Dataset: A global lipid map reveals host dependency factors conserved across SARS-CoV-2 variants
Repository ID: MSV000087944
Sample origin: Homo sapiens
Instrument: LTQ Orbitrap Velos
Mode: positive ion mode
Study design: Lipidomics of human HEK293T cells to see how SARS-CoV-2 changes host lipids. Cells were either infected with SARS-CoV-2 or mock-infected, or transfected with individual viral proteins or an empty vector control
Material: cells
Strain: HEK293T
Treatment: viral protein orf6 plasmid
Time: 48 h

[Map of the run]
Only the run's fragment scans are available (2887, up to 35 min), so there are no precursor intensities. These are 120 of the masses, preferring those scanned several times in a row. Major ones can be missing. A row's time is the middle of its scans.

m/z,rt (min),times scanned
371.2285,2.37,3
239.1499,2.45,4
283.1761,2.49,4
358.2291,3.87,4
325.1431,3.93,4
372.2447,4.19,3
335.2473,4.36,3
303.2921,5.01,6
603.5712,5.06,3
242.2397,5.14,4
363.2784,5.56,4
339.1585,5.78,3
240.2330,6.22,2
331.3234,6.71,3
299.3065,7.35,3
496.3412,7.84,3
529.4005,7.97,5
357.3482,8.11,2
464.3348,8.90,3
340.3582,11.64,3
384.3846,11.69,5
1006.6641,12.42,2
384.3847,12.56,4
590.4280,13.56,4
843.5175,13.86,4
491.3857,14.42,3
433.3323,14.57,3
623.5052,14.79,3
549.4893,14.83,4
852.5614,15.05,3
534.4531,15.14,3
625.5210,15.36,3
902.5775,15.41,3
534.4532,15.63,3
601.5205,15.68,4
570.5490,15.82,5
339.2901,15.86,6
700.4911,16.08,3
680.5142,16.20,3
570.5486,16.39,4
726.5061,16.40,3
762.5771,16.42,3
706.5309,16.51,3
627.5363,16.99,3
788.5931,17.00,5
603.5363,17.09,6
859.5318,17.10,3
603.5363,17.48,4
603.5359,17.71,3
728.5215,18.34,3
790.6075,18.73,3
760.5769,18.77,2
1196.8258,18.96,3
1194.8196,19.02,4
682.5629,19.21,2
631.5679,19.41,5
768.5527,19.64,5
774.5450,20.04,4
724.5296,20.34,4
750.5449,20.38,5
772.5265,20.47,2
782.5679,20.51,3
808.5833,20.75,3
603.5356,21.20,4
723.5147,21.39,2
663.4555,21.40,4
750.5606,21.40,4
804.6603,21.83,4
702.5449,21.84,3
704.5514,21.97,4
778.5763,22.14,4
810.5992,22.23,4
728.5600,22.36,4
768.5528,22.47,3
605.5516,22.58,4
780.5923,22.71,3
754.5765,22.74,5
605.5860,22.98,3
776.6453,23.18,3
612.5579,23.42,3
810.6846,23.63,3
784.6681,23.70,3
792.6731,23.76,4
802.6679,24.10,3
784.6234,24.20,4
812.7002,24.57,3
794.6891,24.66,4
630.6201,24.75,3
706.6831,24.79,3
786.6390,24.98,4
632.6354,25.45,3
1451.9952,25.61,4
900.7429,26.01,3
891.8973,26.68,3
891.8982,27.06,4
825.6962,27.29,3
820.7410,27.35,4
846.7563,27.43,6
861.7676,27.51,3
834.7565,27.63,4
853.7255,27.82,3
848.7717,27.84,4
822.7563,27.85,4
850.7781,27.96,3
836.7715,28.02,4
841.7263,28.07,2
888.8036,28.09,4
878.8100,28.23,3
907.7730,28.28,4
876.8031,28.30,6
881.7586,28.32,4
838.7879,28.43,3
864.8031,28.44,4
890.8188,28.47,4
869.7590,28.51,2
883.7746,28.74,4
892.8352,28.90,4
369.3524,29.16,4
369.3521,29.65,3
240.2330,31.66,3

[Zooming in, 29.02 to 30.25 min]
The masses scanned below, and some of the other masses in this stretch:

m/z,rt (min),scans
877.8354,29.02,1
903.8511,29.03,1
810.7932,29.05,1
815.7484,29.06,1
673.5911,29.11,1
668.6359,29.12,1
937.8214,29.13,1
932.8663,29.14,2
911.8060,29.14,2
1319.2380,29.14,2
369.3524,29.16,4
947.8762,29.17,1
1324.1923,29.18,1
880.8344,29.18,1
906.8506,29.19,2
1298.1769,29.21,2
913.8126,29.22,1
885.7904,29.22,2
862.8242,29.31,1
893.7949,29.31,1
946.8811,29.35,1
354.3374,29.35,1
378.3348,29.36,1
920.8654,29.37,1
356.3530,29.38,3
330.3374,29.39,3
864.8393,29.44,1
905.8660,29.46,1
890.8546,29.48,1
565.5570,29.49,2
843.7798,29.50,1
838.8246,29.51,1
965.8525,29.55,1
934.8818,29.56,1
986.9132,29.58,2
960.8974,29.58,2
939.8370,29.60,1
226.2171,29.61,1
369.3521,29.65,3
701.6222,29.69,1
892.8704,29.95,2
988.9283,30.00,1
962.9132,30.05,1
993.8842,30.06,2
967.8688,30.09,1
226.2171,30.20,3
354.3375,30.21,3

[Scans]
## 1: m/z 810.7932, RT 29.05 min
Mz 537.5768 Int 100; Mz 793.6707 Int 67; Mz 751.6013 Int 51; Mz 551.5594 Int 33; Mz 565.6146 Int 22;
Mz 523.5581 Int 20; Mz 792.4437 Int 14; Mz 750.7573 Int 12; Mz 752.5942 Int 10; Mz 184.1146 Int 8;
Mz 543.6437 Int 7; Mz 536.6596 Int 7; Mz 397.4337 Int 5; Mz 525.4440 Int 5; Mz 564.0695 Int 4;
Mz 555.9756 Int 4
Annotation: Ion formula probably C51H104NO5+. A better scan would help confirm this.

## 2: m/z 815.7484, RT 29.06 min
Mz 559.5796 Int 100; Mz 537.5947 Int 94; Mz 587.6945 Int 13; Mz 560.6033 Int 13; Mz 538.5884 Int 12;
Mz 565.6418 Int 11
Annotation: Ion formula probably C51H100NaO5+. Another ion of the same compound would help confirm this.

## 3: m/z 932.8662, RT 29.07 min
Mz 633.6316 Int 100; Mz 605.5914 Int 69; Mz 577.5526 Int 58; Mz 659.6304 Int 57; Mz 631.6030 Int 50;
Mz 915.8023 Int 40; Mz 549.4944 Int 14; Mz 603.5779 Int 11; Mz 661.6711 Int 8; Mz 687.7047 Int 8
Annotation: Ion formula C59H114NO6+; adduct and structure open. A better scan would help confirm this.

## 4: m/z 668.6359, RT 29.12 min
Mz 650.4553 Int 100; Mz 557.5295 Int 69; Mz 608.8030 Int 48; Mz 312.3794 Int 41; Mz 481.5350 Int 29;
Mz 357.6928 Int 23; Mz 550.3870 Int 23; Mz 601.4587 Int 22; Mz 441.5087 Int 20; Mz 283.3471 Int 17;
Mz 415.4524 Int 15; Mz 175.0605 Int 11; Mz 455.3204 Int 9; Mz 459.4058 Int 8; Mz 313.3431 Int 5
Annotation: Ion formula probably C45H82NO2+. A better scan would help confirm this.

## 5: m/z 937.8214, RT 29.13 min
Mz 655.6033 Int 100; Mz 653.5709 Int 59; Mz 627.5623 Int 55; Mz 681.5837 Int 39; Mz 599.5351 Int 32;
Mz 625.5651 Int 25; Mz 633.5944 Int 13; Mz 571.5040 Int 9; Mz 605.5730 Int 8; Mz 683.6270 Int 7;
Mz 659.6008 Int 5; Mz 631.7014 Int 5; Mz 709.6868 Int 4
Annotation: Ion C59H110NaO6+, likely [M+Na]+ of C59H110O6; structure open. Estimated probability 0.87. Class: Glycerolipids. A better scan would help confirm this.
Peak assignments: 633.5944 C43H78NaO+; 659.6008 C43H79O4+; 681.5837 C43H78NaO4+

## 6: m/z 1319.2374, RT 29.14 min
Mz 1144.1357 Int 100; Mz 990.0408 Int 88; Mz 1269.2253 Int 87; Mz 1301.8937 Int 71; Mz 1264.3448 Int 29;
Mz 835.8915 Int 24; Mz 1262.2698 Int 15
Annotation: Likely the lipid CE 18:1 (C45H78O2, [2M+NH4]+). Another ion of the same compound would help confirm this. Estimated probability 0.88.
Peak assignments: 835.8915 C59H113N+•; 990.0408 C70H133O+; 1144.1357 C79H147O3+; 1269.2253 C86H158NO4+ (loss of C4H2)

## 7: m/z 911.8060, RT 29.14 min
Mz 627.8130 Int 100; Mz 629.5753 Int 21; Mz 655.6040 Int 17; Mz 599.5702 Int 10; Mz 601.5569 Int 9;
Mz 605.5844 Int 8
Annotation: Ion formula C57H108NaO6+; adduct and structure open. A better scan would help confirm this.

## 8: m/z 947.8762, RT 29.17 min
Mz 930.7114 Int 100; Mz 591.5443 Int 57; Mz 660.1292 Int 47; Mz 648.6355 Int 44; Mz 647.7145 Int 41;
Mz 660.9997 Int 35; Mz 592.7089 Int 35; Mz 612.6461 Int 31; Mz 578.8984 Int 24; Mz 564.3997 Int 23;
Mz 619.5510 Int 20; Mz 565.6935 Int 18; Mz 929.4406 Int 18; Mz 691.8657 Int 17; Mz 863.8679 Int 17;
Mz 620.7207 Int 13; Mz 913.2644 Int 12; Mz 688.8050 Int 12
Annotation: Ion formula probably C59H115N2O6+. Another ion of the same compound would help confirm this.

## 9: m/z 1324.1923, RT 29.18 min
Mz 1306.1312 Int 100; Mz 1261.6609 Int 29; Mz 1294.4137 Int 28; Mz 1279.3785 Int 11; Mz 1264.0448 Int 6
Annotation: Elutes with scan 6, and together they fit one molecule, C45H78O2, as [2M+NH4]+ there and [2M+Na]+ here. The ion is then C90H156NaO4+.

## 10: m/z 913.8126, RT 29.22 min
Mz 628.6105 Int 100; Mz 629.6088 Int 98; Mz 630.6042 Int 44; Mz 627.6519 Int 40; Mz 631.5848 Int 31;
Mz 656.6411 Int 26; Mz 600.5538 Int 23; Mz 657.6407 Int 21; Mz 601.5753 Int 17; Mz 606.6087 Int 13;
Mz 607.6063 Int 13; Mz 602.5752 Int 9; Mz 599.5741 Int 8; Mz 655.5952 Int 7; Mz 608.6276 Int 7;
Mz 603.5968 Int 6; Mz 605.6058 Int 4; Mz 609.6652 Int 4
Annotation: Ion formula probably C57H108NaO6+. The selected precursor is its M+2 isotope peak.

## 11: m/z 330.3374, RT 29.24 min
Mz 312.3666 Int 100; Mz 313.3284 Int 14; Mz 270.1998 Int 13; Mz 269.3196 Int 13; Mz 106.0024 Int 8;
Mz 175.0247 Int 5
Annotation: Ion formula C20H44NO2+; adduct and structure open. Some main peaks are unassigned, so the spectrum may be mixed.

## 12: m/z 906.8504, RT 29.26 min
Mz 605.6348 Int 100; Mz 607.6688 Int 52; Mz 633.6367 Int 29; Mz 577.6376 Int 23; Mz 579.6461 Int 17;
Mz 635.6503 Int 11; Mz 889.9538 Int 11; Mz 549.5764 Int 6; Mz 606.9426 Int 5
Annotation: Ion formula probably C57H112NO6+.

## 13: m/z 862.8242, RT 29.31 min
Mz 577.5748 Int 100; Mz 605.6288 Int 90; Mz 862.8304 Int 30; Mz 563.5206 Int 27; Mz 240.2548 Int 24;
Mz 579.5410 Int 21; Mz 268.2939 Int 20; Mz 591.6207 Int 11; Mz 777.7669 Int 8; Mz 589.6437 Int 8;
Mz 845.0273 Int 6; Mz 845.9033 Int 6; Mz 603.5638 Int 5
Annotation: Ion formula probably C55H108NO5+. A better scan would help confirm this.

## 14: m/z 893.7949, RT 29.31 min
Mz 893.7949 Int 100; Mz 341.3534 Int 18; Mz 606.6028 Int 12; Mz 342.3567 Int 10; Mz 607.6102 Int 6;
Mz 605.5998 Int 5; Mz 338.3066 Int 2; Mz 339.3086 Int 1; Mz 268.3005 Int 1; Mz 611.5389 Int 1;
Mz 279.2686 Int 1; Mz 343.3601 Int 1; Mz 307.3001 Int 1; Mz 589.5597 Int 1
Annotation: Ion formula probably C57H106NaO5+. Another ion of the same compound would help confirm this.

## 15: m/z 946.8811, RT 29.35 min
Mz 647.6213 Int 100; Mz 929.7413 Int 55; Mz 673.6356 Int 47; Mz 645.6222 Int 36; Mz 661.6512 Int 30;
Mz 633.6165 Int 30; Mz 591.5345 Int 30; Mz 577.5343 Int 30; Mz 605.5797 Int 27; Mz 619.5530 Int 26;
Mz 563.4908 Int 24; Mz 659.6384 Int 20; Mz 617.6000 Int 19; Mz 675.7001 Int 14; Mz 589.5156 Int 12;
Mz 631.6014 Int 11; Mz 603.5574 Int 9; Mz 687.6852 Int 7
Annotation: Ion formula probably C60H116NO6+. Estimated probability 0.89. Class: Glycerolipids.
Peak assignments: 563.4908 C35H65NO4+•; 591.5345 C38H71O4+; 603.5574 C36H75O6+; 619.5530 C39H73NO4+•; 631.6014 C42H79O3+; 645.6222 C43H81O3+; 661.6512 C44H85O3+; 673.6356 C41H85O6+

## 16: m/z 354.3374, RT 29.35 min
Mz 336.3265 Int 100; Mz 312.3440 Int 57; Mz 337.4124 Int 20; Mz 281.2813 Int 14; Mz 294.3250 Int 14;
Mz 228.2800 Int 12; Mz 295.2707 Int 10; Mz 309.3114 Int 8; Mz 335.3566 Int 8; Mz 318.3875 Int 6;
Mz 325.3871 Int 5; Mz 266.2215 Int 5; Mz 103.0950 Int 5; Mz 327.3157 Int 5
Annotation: Ion C22H44NO2+, likely [M+H]+ of C22H43NO2; structure open.

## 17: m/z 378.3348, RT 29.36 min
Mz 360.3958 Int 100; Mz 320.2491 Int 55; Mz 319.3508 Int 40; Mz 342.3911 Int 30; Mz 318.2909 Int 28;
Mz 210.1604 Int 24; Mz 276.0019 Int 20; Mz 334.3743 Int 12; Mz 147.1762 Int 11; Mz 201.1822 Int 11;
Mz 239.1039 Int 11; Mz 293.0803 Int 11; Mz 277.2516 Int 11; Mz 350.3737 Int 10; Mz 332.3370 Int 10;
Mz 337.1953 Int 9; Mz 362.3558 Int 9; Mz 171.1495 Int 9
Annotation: Ion formula C22H45NNaO2+; adduct and structure open. Another ion of the same compound would help confirm this. Some main peaks are unassigned, so the spectrum may be mixed.

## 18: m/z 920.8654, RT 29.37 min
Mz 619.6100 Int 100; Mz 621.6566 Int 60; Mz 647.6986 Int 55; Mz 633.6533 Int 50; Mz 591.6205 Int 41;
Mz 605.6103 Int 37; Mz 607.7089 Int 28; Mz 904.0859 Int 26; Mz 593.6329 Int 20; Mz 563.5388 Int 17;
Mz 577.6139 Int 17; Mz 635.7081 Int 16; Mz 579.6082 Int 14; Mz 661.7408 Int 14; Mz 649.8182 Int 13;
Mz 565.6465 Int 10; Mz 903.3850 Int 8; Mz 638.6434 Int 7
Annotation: Ion formula C58H114NO6+; adduct and structure open.

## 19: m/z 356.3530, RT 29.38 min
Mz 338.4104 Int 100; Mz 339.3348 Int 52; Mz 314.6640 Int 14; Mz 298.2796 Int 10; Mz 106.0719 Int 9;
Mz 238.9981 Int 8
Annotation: Ion formula probably C22H46NO2+. Some main peaks are unassigned, so the spectrum may be mixed.

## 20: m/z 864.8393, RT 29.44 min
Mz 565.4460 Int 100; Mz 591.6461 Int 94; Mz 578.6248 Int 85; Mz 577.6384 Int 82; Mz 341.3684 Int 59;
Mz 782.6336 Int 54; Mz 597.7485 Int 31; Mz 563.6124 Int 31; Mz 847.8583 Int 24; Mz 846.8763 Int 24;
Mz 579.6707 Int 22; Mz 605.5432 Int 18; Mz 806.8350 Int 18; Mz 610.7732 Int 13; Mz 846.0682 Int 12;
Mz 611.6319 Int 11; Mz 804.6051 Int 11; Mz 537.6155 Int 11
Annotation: Ion formula probably C55H110NO5+.

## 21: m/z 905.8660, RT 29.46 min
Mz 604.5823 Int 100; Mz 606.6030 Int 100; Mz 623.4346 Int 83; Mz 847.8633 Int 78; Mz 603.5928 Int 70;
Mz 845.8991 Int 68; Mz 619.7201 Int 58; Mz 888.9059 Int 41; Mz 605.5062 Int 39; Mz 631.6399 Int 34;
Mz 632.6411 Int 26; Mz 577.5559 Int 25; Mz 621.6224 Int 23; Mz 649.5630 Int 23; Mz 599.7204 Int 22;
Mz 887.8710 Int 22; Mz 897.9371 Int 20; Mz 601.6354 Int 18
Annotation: Ion formula probably C57H113N2O5+. Another ion of the same compound would help confirm this.

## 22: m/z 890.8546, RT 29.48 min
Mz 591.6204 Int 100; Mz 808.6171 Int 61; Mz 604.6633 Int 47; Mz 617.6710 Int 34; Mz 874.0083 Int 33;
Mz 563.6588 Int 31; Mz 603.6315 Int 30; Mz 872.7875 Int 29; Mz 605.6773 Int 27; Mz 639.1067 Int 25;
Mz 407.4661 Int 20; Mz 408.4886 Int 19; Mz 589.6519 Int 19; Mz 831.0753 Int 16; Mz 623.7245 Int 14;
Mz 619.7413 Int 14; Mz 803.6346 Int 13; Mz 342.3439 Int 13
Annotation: Ion formula probably C57H112NO5+. A better scan would help confirm this.

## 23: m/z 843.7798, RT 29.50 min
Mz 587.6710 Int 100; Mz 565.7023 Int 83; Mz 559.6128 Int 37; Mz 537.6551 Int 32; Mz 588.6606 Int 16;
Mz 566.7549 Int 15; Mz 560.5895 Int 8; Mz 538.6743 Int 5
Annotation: Ion formula probably C53H104NaO5+. Another ion of the same compound would help confirm this.

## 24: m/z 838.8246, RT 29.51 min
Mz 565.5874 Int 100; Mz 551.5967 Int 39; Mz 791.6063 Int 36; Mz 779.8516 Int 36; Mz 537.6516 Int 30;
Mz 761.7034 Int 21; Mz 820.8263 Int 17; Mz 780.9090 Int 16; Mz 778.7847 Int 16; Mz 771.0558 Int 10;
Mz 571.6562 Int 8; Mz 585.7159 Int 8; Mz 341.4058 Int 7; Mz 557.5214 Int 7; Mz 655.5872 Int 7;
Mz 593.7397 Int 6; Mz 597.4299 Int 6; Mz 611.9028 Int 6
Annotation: Ion formula probably C53H108NO5+. A better scan would help confirm this.

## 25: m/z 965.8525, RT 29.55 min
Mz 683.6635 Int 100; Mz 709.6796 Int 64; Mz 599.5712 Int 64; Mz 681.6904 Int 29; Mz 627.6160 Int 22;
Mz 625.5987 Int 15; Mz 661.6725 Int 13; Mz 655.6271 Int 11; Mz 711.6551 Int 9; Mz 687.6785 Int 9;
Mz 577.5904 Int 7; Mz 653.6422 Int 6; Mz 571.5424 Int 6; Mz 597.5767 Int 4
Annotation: Ion formula probably C61H114NaO6+. A better scan would help confirm this.

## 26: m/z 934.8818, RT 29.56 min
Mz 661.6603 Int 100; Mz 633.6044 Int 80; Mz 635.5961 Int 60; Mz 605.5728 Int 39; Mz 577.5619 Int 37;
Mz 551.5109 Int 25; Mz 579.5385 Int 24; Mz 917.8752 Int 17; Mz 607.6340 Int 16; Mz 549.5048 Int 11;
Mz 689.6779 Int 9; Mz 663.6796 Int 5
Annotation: Ion formula C59H116NO6+; adduct and structure open.

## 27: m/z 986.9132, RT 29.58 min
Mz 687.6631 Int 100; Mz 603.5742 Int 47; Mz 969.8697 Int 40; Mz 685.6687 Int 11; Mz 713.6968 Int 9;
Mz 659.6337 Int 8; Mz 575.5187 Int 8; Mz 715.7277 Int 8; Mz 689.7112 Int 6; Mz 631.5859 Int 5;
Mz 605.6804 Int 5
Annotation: Ion formula probably C63H120NO6+. A better scan would help confirm this.

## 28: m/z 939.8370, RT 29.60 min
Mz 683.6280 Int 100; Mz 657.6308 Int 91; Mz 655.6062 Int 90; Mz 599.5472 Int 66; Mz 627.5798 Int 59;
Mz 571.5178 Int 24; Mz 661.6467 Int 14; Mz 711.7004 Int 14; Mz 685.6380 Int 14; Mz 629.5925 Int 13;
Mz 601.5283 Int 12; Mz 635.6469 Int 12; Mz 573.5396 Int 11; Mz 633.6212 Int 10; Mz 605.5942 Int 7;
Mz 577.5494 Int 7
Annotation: Ion formula probably C59H112NaO6+. A better scan would help confirm this.

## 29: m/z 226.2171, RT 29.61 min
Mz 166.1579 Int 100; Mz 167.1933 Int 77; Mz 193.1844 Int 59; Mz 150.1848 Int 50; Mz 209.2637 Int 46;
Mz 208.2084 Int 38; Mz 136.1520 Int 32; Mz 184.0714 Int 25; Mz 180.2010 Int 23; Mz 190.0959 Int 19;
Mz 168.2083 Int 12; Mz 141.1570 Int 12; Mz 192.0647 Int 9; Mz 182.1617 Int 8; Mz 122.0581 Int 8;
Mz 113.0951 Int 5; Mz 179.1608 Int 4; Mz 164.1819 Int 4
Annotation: Ion formula probably C14H28NO+. A better scan would help confirm this. Some main peaks are unassigned, so the spectrum may be mixed.

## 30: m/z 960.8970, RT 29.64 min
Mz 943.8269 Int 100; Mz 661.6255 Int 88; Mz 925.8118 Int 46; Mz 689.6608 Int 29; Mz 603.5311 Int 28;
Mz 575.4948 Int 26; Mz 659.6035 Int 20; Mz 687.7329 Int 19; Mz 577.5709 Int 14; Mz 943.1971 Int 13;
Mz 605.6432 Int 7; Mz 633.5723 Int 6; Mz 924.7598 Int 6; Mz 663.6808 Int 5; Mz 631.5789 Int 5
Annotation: Ion formula C61H118NO6+; adduct and structure open.

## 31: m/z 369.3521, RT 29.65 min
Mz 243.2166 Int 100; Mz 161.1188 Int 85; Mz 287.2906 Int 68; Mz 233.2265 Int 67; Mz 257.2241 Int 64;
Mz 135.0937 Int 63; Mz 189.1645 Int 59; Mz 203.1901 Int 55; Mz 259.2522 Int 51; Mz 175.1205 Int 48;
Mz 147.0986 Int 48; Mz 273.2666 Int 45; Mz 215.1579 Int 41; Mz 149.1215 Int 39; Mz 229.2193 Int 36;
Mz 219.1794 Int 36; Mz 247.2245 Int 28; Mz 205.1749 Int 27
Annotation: Ion formula C27H45+; adduct and structure open. A better scan would help confirm this. Some main peaks are unassigned, so the spectrum may be mixed.

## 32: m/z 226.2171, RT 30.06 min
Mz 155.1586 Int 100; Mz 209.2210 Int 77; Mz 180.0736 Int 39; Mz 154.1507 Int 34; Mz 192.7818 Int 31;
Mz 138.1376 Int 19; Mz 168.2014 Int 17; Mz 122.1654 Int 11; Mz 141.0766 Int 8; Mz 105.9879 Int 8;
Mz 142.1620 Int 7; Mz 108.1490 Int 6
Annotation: Ion formula probably C14H28NO+. A better scan would help confirm this. Some main peaks are unassigned, so the spectrum may be mixed.

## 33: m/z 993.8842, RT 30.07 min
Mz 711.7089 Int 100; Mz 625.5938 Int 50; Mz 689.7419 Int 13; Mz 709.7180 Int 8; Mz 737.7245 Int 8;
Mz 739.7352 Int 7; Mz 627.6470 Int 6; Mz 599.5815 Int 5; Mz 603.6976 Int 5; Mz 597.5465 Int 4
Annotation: Ion formula C63H118NaO6+; adduct and structure open. A better scan would help confirm this.

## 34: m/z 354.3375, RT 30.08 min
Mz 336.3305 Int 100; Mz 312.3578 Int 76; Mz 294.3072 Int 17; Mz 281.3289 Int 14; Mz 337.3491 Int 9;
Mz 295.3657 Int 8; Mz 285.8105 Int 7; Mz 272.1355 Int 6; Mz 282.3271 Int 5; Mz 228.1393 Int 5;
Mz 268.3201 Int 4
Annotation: Ion formula probably C22H44NO2+.

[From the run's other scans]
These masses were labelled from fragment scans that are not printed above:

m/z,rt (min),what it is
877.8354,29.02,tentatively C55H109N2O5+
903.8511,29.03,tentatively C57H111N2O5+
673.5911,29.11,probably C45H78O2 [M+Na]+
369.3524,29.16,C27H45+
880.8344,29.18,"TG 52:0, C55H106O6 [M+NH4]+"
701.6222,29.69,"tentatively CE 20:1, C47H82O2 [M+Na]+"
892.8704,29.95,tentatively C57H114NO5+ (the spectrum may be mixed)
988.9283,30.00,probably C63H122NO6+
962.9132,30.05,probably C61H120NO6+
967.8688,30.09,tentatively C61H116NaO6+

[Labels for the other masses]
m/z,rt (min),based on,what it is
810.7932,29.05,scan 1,tentatively C51H104NO5+
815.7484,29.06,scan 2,tentatively C51H100NaO5+
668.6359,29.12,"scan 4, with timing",probably [M+NH4]+ of the molecule that gives 673.5911 (C45H78O2)
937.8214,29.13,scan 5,probably C59H110O6 [M+Na]+
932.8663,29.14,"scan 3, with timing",probably [M+NH4]+ of the molecule that gives 937.8214 (C59H110O6)
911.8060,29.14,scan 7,probably C57H108NaO6+
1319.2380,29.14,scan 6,"likely CE 18:1, C45H78O2 [2M+NH4]+"
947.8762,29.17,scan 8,tentatively C59H115N2O6+
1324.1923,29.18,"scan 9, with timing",probably [2M+Na]+ of the molecule that gives 1319.2380 (likely CE 18:1)
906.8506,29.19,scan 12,tentatively C57H112NO6+
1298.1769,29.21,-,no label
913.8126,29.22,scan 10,perhaps an isotope peak of C57H108NaO6+
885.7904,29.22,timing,probably [M+Na]+ of the molecule that gives 880.8344 (TG 52:0)
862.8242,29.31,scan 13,tentatively C55H108NO5+
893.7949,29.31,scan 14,tentatively C57H106NaO5+
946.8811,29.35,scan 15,tentatively C60H116NO6+
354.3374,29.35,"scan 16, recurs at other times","probably C22H43NO2 [M+H]+ (perhaps background, or a peak's tail)"
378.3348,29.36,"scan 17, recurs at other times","probably C22H45NNaO2+ (the spectrum may be mixed) (perhaps background, or a peak's tail)"
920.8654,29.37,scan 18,probably C58H114NO6+
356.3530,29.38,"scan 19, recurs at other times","tentatively C22H46NO2+ (the spectrum may be mixed) (perhaps background, or a peak's tail)"
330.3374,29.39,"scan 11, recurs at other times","probably C20H44NO2+ (the spectrum may be mixed) (perhaps background, or a peak's tail)"
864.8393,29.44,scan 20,tentatively C55H110NO5+
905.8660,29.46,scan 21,tentatively C57H113N2O5+
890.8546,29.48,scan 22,tentatively C57H112NO5+
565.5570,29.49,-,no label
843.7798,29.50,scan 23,tentatively C53H104NaO5+
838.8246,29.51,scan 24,tentatively C53H108NO5+
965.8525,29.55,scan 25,tentatively C61H114NaO6+
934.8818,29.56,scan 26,probably C59H116NO6+
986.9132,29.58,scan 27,tentatively C63H120NO6+
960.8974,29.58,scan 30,probably C61H118NO6+
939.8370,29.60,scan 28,tentatively C59H112NaO6+
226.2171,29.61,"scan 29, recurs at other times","tentatively C14H28NO+ (the spectrum may be mixed) (perhaps background, or a peak's tail)"
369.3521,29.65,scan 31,probably C27H45+ (the spectrum may be mixed)
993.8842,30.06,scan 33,probably C63H118NaO6+
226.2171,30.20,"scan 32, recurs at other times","tentatively C14H28NO+ (the spectrum may be mixed) (perhaps background, or a peak's tail)"
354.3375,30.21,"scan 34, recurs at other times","tentatively C22H44NO2+ (perhaps background, or a peak's tail)"

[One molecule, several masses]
- At 29.11 min, 2 masses probably come from one molecule, C45H78O2: 673.5911 [M+Na]+ and 668.6359 [M+NH4]+.
- At 29.13 min, 2 masses probably come from one molecule, C59H110O6: 937.8214 [M+Na]+ and 932.8663 [M+NH4]+.
- At 29.14 min, 2 masses probably come from one molecule, likely CE 18:1 (C45H78O2): 1319.2380 [2M+NH4]+ and 1324.1923 [2M+Na]+.
- At 29.18 min, 2 masses probably come from one molecule, TG 52:0 (C55H106O6): 880.8344 [M+NH4]+ and 885.7904 [M+Na]+.